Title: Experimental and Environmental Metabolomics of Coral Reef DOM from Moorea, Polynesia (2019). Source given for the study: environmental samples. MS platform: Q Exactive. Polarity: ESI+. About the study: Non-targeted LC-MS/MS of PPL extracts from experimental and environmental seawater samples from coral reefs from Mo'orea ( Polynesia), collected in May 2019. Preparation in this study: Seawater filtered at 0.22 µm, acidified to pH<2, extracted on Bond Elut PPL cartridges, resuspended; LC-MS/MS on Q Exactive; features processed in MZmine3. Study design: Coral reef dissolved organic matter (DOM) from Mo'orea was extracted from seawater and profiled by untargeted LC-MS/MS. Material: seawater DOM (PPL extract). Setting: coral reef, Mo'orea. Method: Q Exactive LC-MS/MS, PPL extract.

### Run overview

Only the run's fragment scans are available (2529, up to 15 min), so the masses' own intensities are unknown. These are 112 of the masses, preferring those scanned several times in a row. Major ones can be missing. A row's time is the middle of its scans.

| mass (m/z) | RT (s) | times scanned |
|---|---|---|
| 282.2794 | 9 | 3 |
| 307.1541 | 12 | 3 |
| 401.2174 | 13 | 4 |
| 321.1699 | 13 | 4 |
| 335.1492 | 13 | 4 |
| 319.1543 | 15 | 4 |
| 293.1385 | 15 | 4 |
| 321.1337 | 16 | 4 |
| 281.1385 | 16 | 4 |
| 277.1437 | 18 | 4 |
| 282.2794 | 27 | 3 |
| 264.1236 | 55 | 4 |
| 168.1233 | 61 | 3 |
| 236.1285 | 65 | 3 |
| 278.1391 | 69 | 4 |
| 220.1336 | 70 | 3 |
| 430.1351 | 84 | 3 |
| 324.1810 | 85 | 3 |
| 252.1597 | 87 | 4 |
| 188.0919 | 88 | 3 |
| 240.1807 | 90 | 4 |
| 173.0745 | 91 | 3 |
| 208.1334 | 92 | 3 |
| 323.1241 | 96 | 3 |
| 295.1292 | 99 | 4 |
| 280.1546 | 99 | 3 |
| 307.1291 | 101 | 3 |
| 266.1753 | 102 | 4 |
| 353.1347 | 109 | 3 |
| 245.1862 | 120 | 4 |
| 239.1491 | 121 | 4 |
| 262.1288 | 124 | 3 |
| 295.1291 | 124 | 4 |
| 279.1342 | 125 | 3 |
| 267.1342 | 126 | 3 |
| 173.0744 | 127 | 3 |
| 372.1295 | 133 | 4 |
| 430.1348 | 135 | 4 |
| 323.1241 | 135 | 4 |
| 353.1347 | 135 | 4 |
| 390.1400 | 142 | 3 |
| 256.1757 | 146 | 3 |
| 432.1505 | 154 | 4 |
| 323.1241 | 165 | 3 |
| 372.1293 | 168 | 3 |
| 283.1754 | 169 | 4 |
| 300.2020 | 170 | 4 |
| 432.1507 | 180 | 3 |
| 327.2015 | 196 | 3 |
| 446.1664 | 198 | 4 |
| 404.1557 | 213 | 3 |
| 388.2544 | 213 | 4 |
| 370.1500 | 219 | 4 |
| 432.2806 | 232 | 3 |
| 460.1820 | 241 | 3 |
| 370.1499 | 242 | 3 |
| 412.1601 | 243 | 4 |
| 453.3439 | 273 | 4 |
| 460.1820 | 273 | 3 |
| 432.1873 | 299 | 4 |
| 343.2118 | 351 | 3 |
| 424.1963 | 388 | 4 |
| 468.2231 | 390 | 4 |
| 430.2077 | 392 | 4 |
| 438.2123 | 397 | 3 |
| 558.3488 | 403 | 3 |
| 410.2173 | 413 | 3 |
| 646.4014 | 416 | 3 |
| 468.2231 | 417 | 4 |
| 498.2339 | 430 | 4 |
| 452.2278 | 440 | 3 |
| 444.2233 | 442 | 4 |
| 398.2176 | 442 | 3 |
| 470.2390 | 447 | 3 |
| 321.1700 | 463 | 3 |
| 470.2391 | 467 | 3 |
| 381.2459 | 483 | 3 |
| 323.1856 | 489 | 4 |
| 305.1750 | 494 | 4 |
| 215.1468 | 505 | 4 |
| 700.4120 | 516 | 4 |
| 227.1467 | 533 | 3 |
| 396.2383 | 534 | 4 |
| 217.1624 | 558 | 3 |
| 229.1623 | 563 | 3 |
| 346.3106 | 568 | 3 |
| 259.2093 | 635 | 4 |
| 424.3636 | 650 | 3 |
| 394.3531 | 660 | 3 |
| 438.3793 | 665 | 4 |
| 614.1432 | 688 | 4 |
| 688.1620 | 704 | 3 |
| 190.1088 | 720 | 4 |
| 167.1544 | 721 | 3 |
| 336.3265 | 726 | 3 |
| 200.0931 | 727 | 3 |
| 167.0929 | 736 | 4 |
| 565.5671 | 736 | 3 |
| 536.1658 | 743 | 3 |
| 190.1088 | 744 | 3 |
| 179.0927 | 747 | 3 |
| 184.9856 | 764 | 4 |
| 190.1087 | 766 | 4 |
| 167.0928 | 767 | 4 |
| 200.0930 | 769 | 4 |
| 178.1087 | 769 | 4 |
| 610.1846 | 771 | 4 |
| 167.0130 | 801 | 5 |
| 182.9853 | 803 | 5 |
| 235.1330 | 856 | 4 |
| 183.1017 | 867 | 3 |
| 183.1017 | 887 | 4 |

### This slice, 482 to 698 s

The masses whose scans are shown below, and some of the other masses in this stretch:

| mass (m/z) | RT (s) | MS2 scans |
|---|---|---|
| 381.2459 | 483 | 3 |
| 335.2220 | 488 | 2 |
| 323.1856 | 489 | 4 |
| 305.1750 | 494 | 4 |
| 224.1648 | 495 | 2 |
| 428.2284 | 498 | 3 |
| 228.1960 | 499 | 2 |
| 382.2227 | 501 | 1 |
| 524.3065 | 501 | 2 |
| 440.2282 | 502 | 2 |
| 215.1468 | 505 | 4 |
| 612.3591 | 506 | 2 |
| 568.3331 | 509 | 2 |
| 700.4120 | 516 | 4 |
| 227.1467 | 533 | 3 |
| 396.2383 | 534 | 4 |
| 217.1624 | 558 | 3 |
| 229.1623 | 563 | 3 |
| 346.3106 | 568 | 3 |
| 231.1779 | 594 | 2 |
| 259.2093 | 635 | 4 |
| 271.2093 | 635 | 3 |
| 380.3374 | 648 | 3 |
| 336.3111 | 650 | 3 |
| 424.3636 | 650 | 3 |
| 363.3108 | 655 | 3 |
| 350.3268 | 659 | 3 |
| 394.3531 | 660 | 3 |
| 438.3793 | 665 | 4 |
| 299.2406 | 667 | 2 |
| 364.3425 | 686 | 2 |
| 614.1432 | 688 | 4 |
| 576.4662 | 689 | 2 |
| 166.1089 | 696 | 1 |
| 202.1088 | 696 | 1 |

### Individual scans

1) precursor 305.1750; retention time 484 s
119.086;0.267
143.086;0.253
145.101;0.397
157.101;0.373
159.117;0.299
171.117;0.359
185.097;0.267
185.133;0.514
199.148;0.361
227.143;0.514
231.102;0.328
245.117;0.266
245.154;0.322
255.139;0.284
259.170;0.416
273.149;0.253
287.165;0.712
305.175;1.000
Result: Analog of Damsin (C=C1C(=O)OC2C1CCC(C)C1CCC(=O)C12C); mass difference +56.0262, +C3H4O. Ion C18H25O4+, neutral C18H24O4. The scaffold is a hypothesis.
Fragment ions: m/z 305.175 precursor | m/z 287.165 C18H23O3+ | m/z 259.170 C17H23O2+ | m/z 245.154 C16H21O2+ | m/z 245.117 C15H17O3+ | m/z 231.102 C14H15O3+ | m/z 227.143 C16H19O+ | m/z 185.133 C14H17+ | m/z 185.097 C13H13O+ | m/z 171.117 C13H15+ | m/z 159.117 C12H15+ | m/z 157.101 C12H13+ | m/z 145.101 C11H13+ | m/z 143.086 C11H11+ | m/z 119.086 C9H11+

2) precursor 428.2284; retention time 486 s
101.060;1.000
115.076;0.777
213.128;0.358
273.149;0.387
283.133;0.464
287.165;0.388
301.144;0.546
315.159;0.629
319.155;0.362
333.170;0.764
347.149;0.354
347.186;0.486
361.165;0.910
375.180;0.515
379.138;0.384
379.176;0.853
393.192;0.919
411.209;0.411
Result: C21H34NO8+; most likely C21H30O8 as [M+NH4]+. No structure assigned.
Fragment ions: m/z 393.192 C21H29O7+ | m/z 379.176 C20H27O7+ | m/z 375.180 C21H27O6+ | m/z 361.165 C20H25O6+ | m/z 347.186 C20H27O5+ | m/z 347.149 C19H23O6+ | m/z 333.170 C19H25O5+ | m/z 319.155 C18H23O5+ | m/z 315.159 C19H23O4+ | m/z 301.144 C18H21O4+ | m/z 287.165 C18H23O3+ | m/z 283.133 C18H19O3+ | m/z 213.128 C15H17O+ | m/z 115.076 C6H11O2+ | m/z 101.060 C5H9O2+

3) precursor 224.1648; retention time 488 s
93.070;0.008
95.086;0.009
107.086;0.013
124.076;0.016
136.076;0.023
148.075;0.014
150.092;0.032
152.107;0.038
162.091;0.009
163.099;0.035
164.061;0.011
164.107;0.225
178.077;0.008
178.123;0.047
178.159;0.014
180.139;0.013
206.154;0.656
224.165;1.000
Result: The ion is C13H22NO2+.
Fragment ions: m/z 224.165 precursor | m/z 206.154 C13H20NO+ | m/z 178.123 C11H16NO+ | m/z 164.107 C10H14NO+ | m/z 152.107 C9H14NO+ | m/z 150.092 C9H12NO+

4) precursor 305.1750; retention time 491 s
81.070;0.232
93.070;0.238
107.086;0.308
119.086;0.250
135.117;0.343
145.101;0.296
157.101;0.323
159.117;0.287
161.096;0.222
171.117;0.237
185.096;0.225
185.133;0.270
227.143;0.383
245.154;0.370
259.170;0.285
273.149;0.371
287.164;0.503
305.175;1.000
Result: The ion is C18H25O4+.
Fragment ions: m/z 305.175 precursor | m/z 287.164 C18H23O3+ | m/z 273.149 C17H21O3+ | m/z 259.170 C17H23O2+ | m/z 245.154 C16H21O2+ | m/z 227.143 C16H19O+ | m/z 185.133 C14H17+ | m/z 185.096 C13H13O+ | m/z 171.117 C13H15+ | m/z 161.096 C11H13O+ | m/z 159.117 C12H15+ | m/z 157.101 C12H13+ | m/z 145.101 C11H13+ | m/z 135.117 C10H15+ | m/z 119.086 C9H11+ | m/z 107.086 C8H11+ | m/z 93.070 C7H9+ | m/z 81.070 C6H9+

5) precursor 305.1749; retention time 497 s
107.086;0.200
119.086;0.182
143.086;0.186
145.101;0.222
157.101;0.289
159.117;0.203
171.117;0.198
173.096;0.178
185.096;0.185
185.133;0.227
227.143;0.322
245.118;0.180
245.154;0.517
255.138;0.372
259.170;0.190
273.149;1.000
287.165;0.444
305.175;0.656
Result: The ion is C18H25O4+.
Fragment ions: m/z 305.175 precursor | m/z 287.165 C18H23O3+ | m/z 273.149 C17H21O3+ | m/z 259.170 C17H23O2+ | m/z 255.138 C17H19O2+ | m/z 245.154 C16H21O2+ | m/z 245.118 C15H17O3+ | m/z 227.143 C16H19O+ | m/z 185.133 C14H17+ | m/z 185.096 C13H13O+ | m/z 173.096 C12H13O+ | m/z 171.117 C13H15+ | m/z 159.117 C12H15+ | m/z 157.101 C12H13+ | m/z 145.101 C11H13+ | m/z 143.086 C11H11+ | m/z 119.086 C9H11+ | m/z 107.086 C8H11+

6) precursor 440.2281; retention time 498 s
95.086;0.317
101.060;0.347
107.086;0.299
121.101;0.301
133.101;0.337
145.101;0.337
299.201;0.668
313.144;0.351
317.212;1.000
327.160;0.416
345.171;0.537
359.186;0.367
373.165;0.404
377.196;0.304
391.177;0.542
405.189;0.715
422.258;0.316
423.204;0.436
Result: C22H34NO8+; most likely C22H30O8 as [M+NH4]+. No structure assigned.
Fragment ions: m/z 391.177 C21H27O7+ | m/z 377.196 C21H29O6+ | m/z 373.165 C21H25O6+ | m/z 359.186 C21H27O5+ | m/z 345.171 C20H25O5+ | m/z 327.160 C20H23O4+ | m/z 317.212 C20H29O3+ | m/z 313.144 C19H21O4+ | m/z 299.201 C20H27O2+ | m/z 145.101 C11H13+ | m/z 133.101 C10H13+ | m/z 121.101 C9H13+ | m/z 107.086 C8H11+ | m/z 101.060 C5H9O2+ | m/z 95.086 C7H11+

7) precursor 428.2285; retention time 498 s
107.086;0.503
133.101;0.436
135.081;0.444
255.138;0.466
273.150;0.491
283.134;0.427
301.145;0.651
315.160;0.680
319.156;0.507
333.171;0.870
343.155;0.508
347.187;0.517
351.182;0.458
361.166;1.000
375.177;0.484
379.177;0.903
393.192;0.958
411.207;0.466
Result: C21H34NO8+; most likely C21H30O8 as [M+NH4]+. No structure assigned.
Fragment ions: m/z 393.192 C21H29O7+ | m/z 361.166 C20H25O6+ | m/z 347.187 C20H27O5+ | m/z 343.155 C20H23O5+ | m/z 333.171 C19H25O5+ | m/z 315.160 C19H23O4+ | m/z 283.134 C18H19O3+ | m/z 135.081 C9H11O+ | m/z 133.101 C10H13+ | m/z 107.086 C8H11+

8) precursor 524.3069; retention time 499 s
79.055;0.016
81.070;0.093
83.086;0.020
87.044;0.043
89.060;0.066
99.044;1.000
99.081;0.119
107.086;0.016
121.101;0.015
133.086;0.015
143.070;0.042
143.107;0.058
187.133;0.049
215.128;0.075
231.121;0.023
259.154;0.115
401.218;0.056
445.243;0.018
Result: C24H46NO11+; most likely C24H42O11 as [M+NH4]+. No structure assigned.
Fragment ions: m/z 259.154 C13H23O5+ | m/z 215.128 C11H19O4+ | m/z 187.133 C10H19O3+ | m/z 143.107 C8H15O2+ | m/z 143.070 C7H11O3+ | m/z 99.081 C6H11O+ | m/z 99.044 C5H7O2+ | m/z 89.060 C4H9O2+ | m/z 87.044 C4H7O2+ | m/z 81.070 C6H9+

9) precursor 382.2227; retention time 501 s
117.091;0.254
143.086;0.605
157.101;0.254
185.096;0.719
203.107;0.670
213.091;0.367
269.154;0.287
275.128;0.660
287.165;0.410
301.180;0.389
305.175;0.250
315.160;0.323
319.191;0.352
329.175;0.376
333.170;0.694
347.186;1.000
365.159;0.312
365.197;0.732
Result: C20H32NO6+; most likely C20H28O6 as [M+NH4]+. No structure assigned.
Fragment ions: m/z 365.197 C20H29O6+ | m/z 347.186 C20H27O5+ | m/z 333.170 C19H25O5+ | m/z 329.175 C20H25O4+ | m/z 319.191 C19H27O4+ | m/z 315.160 C19H23O4+ | m/z 305.175 C18H25O4+ | m/z 301.180 C19H25O3+ | m/z 287.165 C18H23O3+ | m/z 269.154 C18H21O2+ | m/z 203.107 C13H15O2+ | m/z 185.096 C13H13O+ | m/z 157.101 C12H13+ | m/z 143.086 C11H11+ | m/z 117.091 C6H13O2+

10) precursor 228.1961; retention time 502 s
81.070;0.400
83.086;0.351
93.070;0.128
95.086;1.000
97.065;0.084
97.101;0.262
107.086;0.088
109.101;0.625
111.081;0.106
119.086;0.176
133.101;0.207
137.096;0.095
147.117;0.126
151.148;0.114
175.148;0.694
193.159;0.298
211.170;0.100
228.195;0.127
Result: The ion is C13H26NO2+. Class: Fatty Acyls.
Fragment ions: m/z 228.195 precursor | m/z 211.170 C13H23O2+ | m/z 193.159 C13H21O+ | m/z 175.148 C13H19+ | m/z 151.148 C11H19+ | m/z 147.117 C11H15+ | m/z 133.101 C10H13+ | m/z 119.086 C9H11+ | m/z 111.081 C7H11O+ | m/z 109.101 C8H13+ | m/z 107.086 C8H11+ | m/z 97.101 C7H13+ | m/z 97.065 C6H9O+ | m/z 95.086 C7H11+ | m/z 93.070 C7H9+ | m/z 83.086 C6H11+ | m/z 81.070 C6H9+

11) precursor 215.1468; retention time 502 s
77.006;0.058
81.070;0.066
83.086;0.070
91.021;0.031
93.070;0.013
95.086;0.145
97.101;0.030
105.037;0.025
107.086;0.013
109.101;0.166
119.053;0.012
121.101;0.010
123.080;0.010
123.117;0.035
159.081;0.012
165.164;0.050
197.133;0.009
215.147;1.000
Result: C12H23OS+; most likely C12H22OS as [M+H]+. No structure assigned.
Fragment ions: m/z 215.147 precursor | m/z 165.164 C12H21+ | m/z 123.117 C9H15+ | m/z 123.080 C8H11O+ | m/z 121.101 C9H13+ | m/z 119.053 C5H11OS+ | m/z 109.101 C8H13+ | m/z 107.086 C8H11+ | m/z 105.037 C4H9OS+ | m/z 97.101 C7H13+ | m/z 95.086 C7H11+ | m/z 93.070 C7H9+ | m/z 91.021 C3H7OS+ | m/z 83.086 C6H11+ | m/z 81.070 C6H9+ | m/z 77.006 C2H5OS+

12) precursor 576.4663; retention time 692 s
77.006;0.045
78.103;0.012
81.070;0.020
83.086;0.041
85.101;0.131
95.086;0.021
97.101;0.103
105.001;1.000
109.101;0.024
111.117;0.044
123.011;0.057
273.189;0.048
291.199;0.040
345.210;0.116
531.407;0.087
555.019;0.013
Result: Tentative composition C32H66NO5S+. Class: Carboxylic acids and derivatives.
Fragment ions: m/z 531.407 C30H59O5S+ | m/z 273.189 C15H29O2S+ | m/z 123.011 C3H7O3S+ | m/z 111.117 C8H15+ | m/z 105.001 C3H5O2S+ | m/z 97.101 C7H13+ | m/z 85.101 C6H13+ | m/z 83.086 C6H11+ | m/z 77.006 C2H5OS+

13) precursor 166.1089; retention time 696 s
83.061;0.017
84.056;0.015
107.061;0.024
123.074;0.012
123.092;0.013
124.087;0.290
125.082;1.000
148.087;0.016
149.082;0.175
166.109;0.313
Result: The ion is C7H12N5+.
Fragment ions: m/z 166.109 precursor | m/z 149.082 C7H9N4+ | m/z 125.082 C5H9N4+ | m/z 124.087 C6H10N3+

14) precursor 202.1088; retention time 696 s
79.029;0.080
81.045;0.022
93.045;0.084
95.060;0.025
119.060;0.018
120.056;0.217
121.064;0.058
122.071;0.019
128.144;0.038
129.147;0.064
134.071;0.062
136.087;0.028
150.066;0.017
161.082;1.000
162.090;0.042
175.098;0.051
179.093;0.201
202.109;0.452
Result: The ion is C10H12N5+.
Fragment ions: m/z 202.109 precursor | m/z 175.098 C9H11N4+ | m/z 161.082 C8H9N4+ | m/z 134.071 C7H8N3+ | m/z 120.056 C6H6N3+ | m/z 93.045 C5H5N2+ | m/z 79.029 C4H3N2+

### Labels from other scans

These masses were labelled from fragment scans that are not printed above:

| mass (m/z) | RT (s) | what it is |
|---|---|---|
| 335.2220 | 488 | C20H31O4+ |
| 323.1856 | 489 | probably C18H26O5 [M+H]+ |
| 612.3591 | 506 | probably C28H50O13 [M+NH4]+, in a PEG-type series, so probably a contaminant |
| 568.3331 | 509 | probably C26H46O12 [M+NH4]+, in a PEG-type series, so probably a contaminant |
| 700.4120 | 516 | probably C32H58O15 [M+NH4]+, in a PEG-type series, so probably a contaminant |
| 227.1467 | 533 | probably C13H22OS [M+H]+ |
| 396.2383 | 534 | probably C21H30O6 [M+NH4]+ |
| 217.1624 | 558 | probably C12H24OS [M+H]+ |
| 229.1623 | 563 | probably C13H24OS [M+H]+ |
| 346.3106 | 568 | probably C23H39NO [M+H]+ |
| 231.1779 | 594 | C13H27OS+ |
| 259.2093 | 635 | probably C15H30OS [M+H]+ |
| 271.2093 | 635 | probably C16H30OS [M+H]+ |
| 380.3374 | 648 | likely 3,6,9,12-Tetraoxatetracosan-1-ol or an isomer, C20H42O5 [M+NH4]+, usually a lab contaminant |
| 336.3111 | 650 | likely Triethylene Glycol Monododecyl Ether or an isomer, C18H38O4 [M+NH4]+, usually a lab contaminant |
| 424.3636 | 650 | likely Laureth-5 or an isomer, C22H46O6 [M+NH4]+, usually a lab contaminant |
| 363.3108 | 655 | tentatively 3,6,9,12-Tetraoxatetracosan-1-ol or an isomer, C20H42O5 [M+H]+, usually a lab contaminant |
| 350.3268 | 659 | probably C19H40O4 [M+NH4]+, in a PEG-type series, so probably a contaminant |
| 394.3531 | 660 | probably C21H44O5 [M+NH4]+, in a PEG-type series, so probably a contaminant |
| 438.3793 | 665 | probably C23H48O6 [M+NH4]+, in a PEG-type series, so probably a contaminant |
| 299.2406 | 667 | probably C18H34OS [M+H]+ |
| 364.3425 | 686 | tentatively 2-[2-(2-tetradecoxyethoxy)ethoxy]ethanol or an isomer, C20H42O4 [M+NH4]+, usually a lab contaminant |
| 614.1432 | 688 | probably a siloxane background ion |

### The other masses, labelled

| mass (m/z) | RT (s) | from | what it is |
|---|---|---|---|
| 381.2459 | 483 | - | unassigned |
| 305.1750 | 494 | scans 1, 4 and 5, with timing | probably [M+H-H2O]+ of the molecule that gives 323.1856 (C18H26O5) |
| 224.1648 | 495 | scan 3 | C13H22NO2+ |
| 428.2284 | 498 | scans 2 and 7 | probably C21H30O8 [M+NH4]+ |
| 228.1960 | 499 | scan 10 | C13H26NO2+ |
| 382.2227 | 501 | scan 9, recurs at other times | probably C20H28O6 [M+NH4]+ (perhaps background, or a peak's tail) |
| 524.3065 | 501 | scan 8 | probably C24H42O11 [M+NH4]+, in a PEG-type series, so probably a contaminant |
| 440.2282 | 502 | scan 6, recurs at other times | probably C22H30O8 [M+NH4]+ (perhaps background, or a peak's tail) |
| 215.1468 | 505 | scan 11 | probably C12H22OS [M+H]+ |
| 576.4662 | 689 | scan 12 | tentatively C32H66NO5S+ |
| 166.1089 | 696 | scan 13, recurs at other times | C7H12N5+ (perhaps background, or a peak's tail) |
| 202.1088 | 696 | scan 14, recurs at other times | C10H12N5+ (perhaps background, or a peak's tail) |

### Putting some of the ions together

- At 489 s, 2 masses probably come from one molecule, C18H26O5: 323.1856 [M+H]+ and 305.1750 [M+H-H2O]+.